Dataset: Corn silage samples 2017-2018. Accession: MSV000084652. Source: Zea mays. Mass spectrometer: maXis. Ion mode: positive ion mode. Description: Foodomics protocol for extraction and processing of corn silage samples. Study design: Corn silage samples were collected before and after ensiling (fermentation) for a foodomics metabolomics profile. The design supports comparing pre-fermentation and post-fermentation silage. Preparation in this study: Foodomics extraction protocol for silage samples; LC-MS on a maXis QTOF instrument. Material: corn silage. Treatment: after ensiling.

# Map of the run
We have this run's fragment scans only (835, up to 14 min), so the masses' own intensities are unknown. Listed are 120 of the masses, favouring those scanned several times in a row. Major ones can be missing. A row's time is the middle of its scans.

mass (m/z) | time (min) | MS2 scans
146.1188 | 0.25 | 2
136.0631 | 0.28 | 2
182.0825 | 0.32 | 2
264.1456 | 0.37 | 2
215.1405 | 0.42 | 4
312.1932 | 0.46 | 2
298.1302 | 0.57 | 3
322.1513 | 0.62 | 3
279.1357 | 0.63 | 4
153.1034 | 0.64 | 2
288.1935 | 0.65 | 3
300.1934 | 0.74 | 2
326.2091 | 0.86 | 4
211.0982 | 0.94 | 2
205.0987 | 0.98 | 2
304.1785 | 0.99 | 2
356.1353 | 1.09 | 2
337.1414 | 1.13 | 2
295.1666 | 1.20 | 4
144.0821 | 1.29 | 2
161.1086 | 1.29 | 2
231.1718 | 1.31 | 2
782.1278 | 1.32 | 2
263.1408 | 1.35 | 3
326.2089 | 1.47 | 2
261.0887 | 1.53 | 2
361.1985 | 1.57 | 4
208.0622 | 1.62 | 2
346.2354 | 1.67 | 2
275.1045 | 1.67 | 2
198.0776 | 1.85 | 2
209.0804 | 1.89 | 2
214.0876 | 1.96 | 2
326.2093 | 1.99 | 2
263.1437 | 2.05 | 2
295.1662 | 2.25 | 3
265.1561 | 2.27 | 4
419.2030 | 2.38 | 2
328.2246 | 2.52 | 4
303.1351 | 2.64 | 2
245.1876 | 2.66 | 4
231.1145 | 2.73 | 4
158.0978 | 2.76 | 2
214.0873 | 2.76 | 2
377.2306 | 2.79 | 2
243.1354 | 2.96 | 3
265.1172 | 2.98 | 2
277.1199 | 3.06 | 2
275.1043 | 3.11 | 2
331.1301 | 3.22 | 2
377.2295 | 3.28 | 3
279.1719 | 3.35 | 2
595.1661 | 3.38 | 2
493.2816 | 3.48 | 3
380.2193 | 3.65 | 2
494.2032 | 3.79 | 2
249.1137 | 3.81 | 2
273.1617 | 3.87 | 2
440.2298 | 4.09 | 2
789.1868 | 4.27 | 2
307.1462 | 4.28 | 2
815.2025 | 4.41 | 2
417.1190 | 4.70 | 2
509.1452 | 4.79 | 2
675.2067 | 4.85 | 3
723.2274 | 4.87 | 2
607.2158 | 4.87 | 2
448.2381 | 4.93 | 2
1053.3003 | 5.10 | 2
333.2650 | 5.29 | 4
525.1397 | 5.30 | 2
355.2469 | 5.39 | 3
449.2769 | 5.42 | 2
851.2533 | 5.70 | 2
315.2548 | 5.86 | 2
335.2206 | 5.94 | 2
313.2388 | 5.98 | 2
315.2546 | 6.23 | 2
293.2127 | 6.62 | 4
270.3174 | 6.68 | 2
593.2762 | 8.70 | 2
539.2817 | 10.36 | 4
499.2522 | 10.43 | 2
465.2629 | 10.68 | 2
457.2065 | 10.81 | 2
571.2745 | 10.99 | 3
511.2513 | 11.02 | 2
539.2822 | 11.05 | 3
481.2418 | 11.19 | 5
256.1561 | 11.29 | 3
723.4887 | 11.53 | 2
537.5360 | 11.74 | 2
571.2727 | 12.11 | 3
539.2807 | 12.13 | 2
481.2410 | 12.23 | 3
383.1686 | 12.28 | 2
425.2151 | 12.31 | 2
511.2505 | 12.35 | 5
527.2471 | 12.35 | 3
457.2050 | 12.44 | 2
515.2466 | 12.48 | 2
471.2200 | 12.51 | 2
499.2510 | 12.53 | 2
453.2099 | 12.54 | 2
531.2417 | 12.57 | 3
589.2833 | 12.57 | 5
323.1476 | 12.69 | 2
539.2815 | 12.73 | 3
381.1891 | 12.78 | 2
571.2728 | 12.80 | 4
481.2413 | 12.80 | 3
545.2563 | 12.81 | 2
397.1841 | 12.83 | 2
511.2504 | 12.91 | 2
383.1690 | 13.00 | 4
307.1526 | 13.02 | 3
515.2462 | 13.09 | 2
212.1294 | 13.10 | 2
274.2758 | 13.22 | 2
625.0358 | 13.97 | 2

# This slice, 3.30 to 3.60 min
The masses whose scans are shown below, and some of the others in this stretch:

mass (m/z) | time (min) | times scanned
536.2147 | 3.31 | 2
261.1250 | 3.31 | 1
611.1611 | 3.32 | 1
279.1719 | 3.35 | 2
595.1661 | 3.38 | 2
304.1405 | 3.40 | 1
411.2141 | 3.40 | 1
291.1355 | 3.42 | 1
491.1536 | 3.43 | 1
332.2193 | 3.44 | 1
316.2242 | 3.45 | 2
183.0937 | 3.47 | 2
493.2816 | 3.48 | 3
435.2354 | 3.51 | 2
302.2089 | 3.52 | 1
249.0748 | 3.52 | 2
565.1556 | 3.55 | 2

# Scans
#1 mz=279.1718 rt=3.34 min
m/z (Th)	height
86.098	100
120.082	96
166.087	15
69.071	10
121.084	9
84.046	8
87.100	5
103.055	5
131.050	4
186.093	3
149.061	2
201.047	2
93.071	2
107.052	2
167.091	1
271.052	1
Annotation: The ion is C15H23N2O3+. Likely class: Carboxylic acids and derivatives.
Peak formulas, by exact mass:
- 166.087 = C9H12NO2+
- 120.082 = C8H10N+
- 103.055 = C8H7+
- 86.098 = C5H12N+
- 84.046 = C4H6NO+
- 69.071 = C5H9+

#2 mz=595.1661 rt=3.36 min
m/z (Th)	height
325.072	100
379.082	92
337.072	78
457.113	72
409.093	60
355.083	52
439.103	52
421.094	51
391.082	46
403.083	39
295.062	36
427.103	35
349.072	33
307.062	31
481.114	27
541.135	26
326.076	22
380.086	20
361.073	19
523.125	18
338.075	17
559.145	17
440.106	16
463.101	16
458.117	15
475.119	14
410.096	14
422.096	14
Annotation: [M+H]+ of Vicenin 2 (C27H30O15); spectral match. O=c1cc(-c2ccc(O)cc2)oc2c(C3OC(CO)C(O)C(O)C3O)c(O)c(C3OC(CO)C(O)C(O)C3O)c(O)c12 Could also be 5,7-dihydroxy-3-(4-hydroxyphenyl)-6,8-bis[3,4,5-trihydroxy-6-(hydroxymethyl)oxan-2-yl]chromen-4-one (O=c1c(-c2ccc(O)cc2)coc2c(C3OC(CO)C(O)C(O)C3O)c(O)c(C3OC(CO)C(O)C(O)C3O)c(O)c12). (Flavonoids).
Peak formulas, by exact mass:
- 523.125 = C27H23O11+
- 481.114 = C25H21O10+
- 355.083 = C19H15O7+
- 337.072 = C19H13O6+
- 325.072 = C18H13O6+
- 307.062 = C18H11O5+
- 295.062 = C17H11O5+

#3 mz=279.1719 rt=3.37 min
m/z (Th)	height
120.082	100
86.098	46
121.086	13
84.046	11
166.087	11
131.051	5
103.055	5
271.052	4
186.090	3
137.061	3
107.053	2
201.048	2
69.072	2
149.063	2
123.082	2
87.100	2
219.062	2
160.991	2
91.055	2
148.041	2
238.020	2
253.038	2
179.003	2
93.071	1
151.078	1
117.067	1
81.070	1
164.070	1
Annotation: [M+H]+ of C15H22N2O3. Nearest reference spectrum H-Leu-Phe-OH, CC(C)CC(N)C(=O)NC(Cc1ccccc1)C(=O)O; the fit is partial, so an isomer is as likely.
Peak formulas, by exact mass:
- 166.087 = C9H12NO2+
- 120.082 = C8H10N+
- 103.055 = C8H7+
- 86.098 = C5H12N+
- 69.072 = C5H9+

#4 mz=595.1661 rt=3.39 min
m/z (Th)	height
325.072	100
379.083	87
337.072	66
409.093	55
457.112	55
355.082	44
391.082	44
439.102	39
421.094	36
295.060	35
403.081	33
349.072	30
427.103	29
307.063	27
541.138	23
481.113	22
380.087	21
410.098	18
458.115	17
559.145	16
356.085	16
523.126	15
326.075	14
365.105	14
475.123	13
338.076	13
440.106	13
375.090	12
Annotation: [M+H]+ of Vicenin 2 (C27H30O15); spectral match. O=c1cc(-c2ccc(O)cc2)oc2c(C3OC(CO)C(O)C(O)C3O)c(O)c(C3OC(CO)C(O)C(O)C3O)c(O)c12 Ambiguous: 5,7-dihydroxy-3-(4-hydroxyphenyl)-6,8-bis[3,4,5-trihydroxy-6-(hydroxymethyl)oxan-2-yl]chromen-4-one (O=c1c(-c2ccc(O)cc2)coc2c(C3OC(CO)C(O)C(O)C3O)c(O)c(C3OC(CO)C(O)C(O)C3O)c(O)c12) fits too. Belongs to Flavonoids.
Peak formulas, by exact mass:
- 541.138 = C27H25O12+ (3 H2O lost)
- 523.126 = C27H23O11+
- 427.103 = C22H19O9+
- 365.105 = C21H17O6+
- 355.082 = C19H15O7+
- 337.072 = C19H13O6+
- 325.072 = C18H13O6+
- 307.063 = C18H11O5+

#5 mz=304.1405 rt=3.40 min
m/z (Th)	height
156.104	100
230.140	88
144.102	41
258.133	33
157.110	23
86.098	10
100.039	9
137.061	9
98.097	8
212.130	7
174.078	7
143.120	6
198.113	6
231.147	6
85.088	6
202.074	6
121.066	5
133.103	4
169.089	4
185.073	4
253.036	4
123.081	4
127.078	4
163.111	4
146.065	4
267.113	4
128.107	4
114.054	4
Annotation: The ion is C13H22NO7+. Likely class: Carboxylic acids and derivatives.
Peak formulas, by exact mass:
- 230.140 = C11H20NO4+ (C2H2O3 lost)
- 212.130 = C11H18NO3+ (C2H4O4 lost)
- 202.074 = C8H12NO5+
- 198.113 = C10H16NO3+
- 174.078 = C7H12NO4+
- 169.089 = C9H13O3+
- 156.104 = C8H14NO2+
- 144.102 = C7H14NO2+
- 137.061 = C8H9O2+
- 133.103 = C10H13+
- 121.066 = C8H9O+
- 98.097 = C6H12N+
- 86.098 = C5H12N+

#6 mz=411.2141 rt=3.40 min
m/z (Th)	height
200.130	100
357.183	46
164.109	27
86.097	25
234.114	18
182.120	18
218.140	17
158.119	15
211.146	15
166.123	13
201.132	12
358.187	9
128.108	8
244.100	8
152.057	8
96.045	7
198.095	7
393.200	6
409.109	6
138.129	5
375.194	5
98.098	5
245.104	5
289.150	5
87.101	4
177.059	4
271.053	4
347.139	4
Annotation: Neutral losses: 3 H2O to 357.183. Low-mass fragments fit 164.109 C10H14NO+, 138.129 C9H16N+, 86.097 C5H12N+. No formula scored well. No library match.

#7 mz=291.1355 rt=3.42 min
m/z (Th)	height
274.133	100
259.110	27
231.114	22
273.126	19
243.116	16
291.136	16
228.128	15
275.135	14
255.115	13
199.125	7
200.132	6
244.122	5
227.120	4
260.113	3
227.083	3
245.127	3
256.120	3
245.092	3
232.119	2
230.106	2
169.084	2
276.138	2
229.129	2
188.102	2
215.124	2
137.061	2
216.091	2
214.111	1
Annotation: Ion C15H19N2O4+, likely [M+H]+ of C15H18N2O4; structure open.
Possible structures for C15H18N2O4 [M+H]+ (probability):
- COc1ccc(-c2c(C)n([O-])c(C)c(C)[n+]2=O)cc1OC (0.45)
- other (0.55)
Peak formulas, by exact mass:
- 291.136 = C15H19N2O4+ precursor
- 274.133 = C15H18N2O3+•
- 273.126 = C15H17N2O3+ (H2O lost)
- 259.110 = C14H15N2O3+ (CH4O lost)
- 255.115 = C15H15N2O2+ (2 H2O lost)
- 243.116 = C14H15N2O2+ (CH4O2 lost)
- 231.114 = C13H15N2O2+ (C2H4O2 lost)
- 228.128 = C14H16N2O+•
- 227.120 = C14H15N2O+ (CH2O2 + H2O lost)
- 199.125 = C13H15N2+ (C2H4O4 lost)

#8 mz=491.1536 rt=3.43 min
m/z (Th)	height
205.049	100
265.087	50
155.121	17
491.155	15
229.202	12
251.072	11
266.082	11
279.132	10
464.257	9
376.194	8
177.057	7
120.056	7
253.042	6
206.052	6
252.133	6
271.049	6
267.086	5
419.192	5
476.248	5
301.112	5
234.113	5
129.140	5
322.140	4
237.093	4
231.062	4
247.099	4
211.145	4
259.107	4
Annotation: Best ion formula, uncertain: C22H28NaO11+. Another ion of the same compound would help confirm this.
Peak formulas, by exact mass:
- 491.155 = C22H28NaO11+ precursor
- 271.049 = C11H11O8+
- 267.086 = C11H16NaO6+
- 266.082 = C13H14O6+•
- 247.099 = C14H15O4+
- 237.093 = C16H13O2+
- 205.049 = C9H10NaO4+
- 177.057 = C10H9O3+

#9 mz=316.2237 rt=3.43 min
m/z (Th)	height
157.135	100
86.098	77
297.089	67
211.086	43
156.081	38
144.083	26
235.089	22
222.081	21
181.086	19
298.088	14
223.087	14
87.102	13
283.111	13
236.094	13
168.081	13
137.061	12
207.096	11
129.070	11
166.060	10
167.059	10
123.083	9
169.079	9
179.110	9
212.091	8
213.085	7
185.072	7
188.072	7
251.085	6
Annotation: Best ion formula, uncertain: C15H30N3O4+. This scan alone may not settle the call.
Peak formulas, by exact mass:
- 169.079 = C11H9N2+
- 168.081 = C9H12O3+•
- 157.135 = C8H17N2O+
- 156.081 = C11H10N+
- 144.083 = C10H10N+
- 137.061 = C8H9O2+
- 129.070 = C10H9+
- 86.098 = C5H12N+

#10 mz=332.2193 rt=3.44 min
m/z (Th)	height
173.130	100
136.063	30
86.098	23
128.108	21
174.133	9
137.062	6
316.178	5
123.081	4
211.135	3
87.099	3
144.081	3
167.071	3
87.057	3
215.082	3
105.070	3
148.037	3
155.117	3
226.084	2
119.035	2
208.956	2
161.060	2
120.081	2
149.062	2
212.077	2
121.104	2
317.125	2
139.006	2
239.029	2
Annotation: Best ion formula, uncertain: C15H30N3O5+.
Possible structures for C15H29N3O5 [M+H]+ (probability):
- Ser-Ile-Ile, CCC(C)C(NC(=O)C(NC(=O)C(N)CO)C(C)CC)C(=O)O (0.16)
- Ser-Leu-Leu, CC(C)CC(NC(=O)C(CC(C)C)NC(=O)C(N)CO)C(=O)O (0.07)
- Thr-Val-Ile, CCC(C)C(NC(=O)C(NC(=O)C(N)C(C)O)C(C)C)C(=O)O (0.06)
- Ser-Ile-Leu, CCC(C)C(NC(=O)C(N)CO)C(=O)NC(CC(C)C)C(=O)O (0.06)
- Ser-Leu-Ile, CCC(C)C(NC(=O)C(CC(C)C)NC(=O)C(N)CO)C(=O)O (0.06)
- other (0.59)
Peak formulas, by exact mass:
- 173.130 = C8H17N2O2+
- 128.108 = C7H14NO+
- 86.098 = C5H12N+

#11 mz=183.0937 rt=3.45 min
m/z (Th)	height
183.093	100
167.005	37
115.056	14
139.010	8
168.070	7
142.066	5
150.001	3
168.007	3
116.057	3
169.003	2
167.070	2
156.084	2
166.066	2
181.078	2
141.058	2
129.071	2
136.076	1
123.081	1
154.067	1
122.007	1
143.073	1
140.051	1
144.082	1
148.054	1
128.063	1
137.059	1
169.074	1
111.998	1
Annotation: Best ion formula, uncertain: C12H11N2+.

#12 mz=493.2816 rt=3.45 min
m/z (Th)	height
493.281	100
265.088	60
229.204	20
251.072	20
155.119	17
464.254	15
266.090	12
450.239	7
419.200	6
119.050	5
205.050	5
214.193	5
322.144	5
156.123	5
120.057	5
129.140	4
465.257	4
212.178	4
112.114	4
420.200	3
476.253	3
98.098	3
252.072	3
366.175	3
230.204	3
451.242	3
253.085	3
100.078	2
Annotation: Tentatively O=C1C2c3cc(ccc3OC2c2ccc(O)cc2)C2CC(O)=NCCCN1CCCCNCCCN2 or a related isomer (C28H36N4O4, [M+H]+).
Possible structures for C28H36N4O4 [M+H]+ (probability):
- O=C1C2c3cc(ccc3OC2c2ccc(O)cc2)C2CC(O)=NCCCN1CCCCNCCCN2 (0.35)
- O=C1CC2NCCCNCCCCN(CCCN1)C(=O)C=Cc1ccc(O)c(c1)Oc1ccc2cc1 (0.12)
- O=C1CC2NCCCNCCCCN(CCCN1)C(=O)C1c3c(cccc32)OC1c1ccc(O)cc1 (0.11)
- O=C1CC2NCCCCNCCCN(CCCN1)C(=O)C1c3cc2ccc3OC1c1ccc(O)cc1 (0.06)
- other (0.36)
Peak formulas, by exact mass:
- 493.281 = C28H37N4O4+ precursor
- 419.200 = C25H27N2O4+ (C3H10N2 lost)
- 366.175 = C22H24NO4+
- 265.088 = C17H13O3+
- 251.072 = C16H11O3+
- 229.204 = C11H25N4O+
- 214.193 = C11H24N3O+
- 212.178 = C11H22N3O+
- 155.119 = C8H15N2O+
- 129.140 = C7H17N2+
- 120.057 = C6H6N3+
- 119.050 = C8H7O+
- 112.114 = C7H14N+
- 98.098 = C6H12N+

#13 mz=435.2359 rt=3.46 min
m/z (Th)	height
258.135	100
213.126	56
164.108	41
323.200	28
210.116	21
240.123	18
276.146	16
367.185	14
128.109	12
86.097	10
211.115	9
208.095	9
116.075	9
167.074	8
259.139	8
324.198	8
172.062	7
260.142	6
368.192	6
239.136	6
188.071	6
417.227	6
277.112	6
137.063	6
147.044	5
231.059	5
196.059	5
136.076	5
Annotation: Low-mass fragments fit 128.109 C7H14NO+, 86.097 C5H12N+. No formula scored well. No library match.

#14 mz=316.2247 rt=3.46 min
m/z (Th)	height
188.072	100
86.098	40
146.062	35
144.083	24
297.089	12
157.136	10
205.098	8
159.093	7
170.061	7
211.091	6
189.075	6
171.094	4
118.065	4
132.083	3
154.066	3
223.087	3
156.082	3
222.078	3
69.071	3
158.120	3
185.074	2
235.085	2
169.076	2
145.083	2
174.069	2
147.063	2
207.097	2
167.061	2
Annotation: Best ion formula, uncertain: C15H30N3O4+. Much of the strong signal is not assigned to this ion.

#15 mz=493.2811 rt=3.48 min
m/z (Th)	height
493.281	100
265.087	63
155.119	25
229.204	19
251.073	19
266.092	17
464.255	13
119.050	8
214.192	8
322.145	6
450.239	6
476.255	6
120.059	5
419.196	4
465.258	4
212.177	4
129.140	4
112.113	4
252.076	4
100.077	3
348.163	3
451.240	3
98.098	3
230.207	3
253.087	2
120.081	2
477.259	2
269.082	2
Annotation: Low-mass fragments fit 129.140 C7H17N2+, 112.113 C7H14N+, 98.098 C6H12N+. Candidate ion formulas, none certain: C23H37N6O6+ 0.11. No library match.

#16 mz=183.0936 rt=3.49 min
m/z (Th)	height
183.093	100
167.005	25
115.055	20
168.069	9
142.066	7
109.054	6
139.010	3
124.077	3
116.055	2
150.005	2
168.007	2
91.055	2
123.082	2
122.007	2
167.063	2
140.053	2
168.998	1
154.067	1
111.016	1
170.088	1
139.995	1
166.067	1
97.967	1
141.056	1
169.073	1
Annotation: Best ion formula, uncertain: C12H11N2+.
Peak formulas, by exact mass:
- 183.093 = C12H11N2+ precursor
- 168.069 = C11H8N2+•
- 167.063 = C11H7N2+ (CH4 lost)
- 166.067 = C12H8N+ (NH3 lost)
- 154.067 = C11H8N+ (CH3N lost)
- 142.066 = C10H8N+ (C2H3N lost)
- 115.055 = C9H7+ (C3H4N2 lost)
- 91.055 = C7H7+ (C5H4N2 lost)

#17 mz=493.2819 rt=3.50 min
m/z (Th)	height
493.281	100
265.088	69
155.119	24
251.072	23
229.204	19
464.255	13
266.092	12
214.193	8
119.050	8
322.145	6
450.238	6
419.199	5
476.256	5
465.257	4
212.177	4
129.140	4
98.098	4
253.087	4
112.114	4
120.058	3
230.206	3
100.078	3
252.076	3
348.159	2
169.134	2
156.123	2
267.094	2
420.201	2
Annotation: Low-mass fragments fit 129.140 C7H17N2+, 112.114 C7H14N+, 98.098 C6H12N+. No formula scored well. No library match.

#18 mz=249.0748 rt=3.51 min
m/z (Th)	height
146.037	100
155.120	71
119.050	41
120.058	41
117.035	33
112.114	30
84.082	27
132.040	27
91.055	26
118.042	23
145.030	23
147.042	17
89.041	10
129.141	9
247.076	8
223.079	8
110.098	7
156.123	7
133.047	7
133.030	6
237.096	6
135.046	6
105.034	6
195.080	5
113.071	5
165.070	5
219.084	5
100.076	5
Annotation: Low-mass fragments fit 91.055 C7H7+, 89.041 C7H5+, 84.082 C5H10N+. No formula scored well. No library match.

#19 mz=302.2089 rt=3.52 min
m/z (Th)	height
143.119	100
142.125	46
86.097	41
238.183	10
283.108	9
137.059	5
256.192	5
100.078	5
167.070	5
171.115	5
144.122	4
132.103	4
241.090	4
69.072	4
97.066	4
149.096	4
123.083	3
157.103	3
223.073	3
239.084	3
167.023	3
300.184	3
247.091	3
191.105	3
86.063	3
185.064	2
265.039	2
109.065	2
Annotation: Ion C14H28N3O4+, likely [M+H]+ of C14H27N3O4; structure open.
Possible structures for C14H27N3O4 [M+H]+ (probability):
- Gly-Ile-Ile, CCC(C)C(NC(=O)C(NC(=O)CN)C(C)CC)C(=O)O (0.10)
- Gly-Ile-Leu, CCC(C)C(NC(=O)CN)C(=O)NC(CC(C)C)C(=O)O (0.05)
- Gly-Leu-Ile, CCC(C)C(NC(=O)C(CC(C)C)NC(=O)CN)C(=O)O (0.04)
- other (0.81)
Peak formulas, by exact mass:
- 171.115 = C8H15N2O2+
- 143.119 = C7H15N2O+
- 142.125 = C8H16NO+
- 100.078 = C5H10NO+
- 86.097 = C5H12N+

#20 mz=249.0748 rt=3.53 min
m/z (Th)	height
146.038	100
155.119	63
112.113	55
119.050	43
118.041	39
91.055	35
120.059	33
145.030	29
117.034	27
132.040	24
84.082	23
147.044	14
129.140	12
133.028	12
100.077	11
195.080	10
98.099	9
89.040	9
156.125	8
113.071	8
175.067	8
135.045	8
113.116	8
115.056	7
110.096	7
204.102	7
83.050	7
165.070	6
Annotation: Low-mass fragments fit 91.055 C7H7+, 89.040 C7H5+, 84.082 C5H10N+. No formula scored well. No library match.

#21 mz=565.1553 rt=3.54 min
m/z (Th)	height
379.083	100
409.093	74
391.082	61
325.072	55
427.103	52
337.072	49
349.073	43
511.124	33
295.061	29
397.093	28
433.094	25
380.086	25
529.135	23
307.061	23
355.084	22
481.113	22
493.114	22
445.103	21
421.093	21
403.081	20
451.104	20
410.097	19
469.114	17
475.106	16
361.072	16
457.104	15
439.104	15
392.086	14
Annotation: The ion is C26H29O14+.

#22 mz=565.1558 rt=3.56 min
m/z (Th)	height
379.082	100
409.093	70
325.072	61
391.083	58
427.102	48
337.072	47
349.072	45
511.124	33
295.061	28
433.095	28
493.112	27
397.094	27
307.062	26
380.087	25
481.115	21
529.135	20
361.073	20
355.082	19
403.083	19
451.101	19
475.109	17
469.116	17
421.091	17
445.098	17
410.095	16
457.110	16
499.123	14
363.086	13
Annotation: The ion is C26H29O14+.

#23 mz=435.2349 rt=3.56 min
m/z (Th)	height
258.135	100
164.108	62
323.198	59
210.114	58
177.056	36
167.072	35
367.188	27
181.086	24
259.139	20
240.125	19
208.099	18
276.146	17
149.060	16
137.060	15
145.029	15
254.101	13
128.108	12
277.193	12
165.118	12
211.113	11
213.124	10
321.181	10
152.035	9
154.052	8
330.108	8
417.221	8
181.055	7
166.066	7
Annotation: Low-mass fragments fit 154.052 C7H8NO3+. Candidate ion formulas, none certain: C23H35N2O4S+ 0.43; C19H35N2O9+ 0.23. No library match.

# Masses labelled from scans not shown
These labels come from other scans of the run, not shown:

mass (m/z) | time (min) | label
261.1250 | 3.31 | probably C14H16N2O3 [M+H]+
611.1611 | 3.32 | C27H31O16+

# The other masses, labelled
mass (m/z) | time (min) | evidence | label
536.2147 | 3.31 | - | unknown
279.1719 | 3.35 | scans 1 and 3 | tentatively H-Leu-Phe-OH or an isomer, C15H22N2O3 [M+H]+
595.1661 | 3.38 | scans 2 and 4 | putatively Vicenin 2 or an isomer, C27H30O15 [M+H]+
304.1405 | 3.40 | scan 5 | C13H22NO7+
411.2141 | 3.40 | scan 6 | unknown
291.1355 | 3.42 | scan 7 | probably C15H18N2O4 [M+H]+
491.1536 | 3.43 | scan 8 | tentatively C22H28NaO11+
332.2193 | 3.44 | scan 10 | tentatively C15H30N3O5+
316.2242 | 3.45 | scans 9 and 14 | tentatively C15H30N3O4+
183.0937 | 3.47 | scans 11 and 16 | tentatively C12H11N2+
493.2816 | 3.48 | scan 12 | tentatively O=C1C2c3cc(ccc3OC2c2ccc(O)cc2)C2CC(O)=NCCCN1CCCCNCCCN2 or an isomer, C28H36N4O4 [M+H]+
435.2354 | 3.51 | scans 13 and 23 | unknown
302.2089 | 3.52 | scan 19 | probably C14H27N3O4 [M+H]+
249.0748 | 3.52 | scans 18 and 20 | unknown
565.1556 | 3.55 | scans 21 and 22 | probably C26H29O14+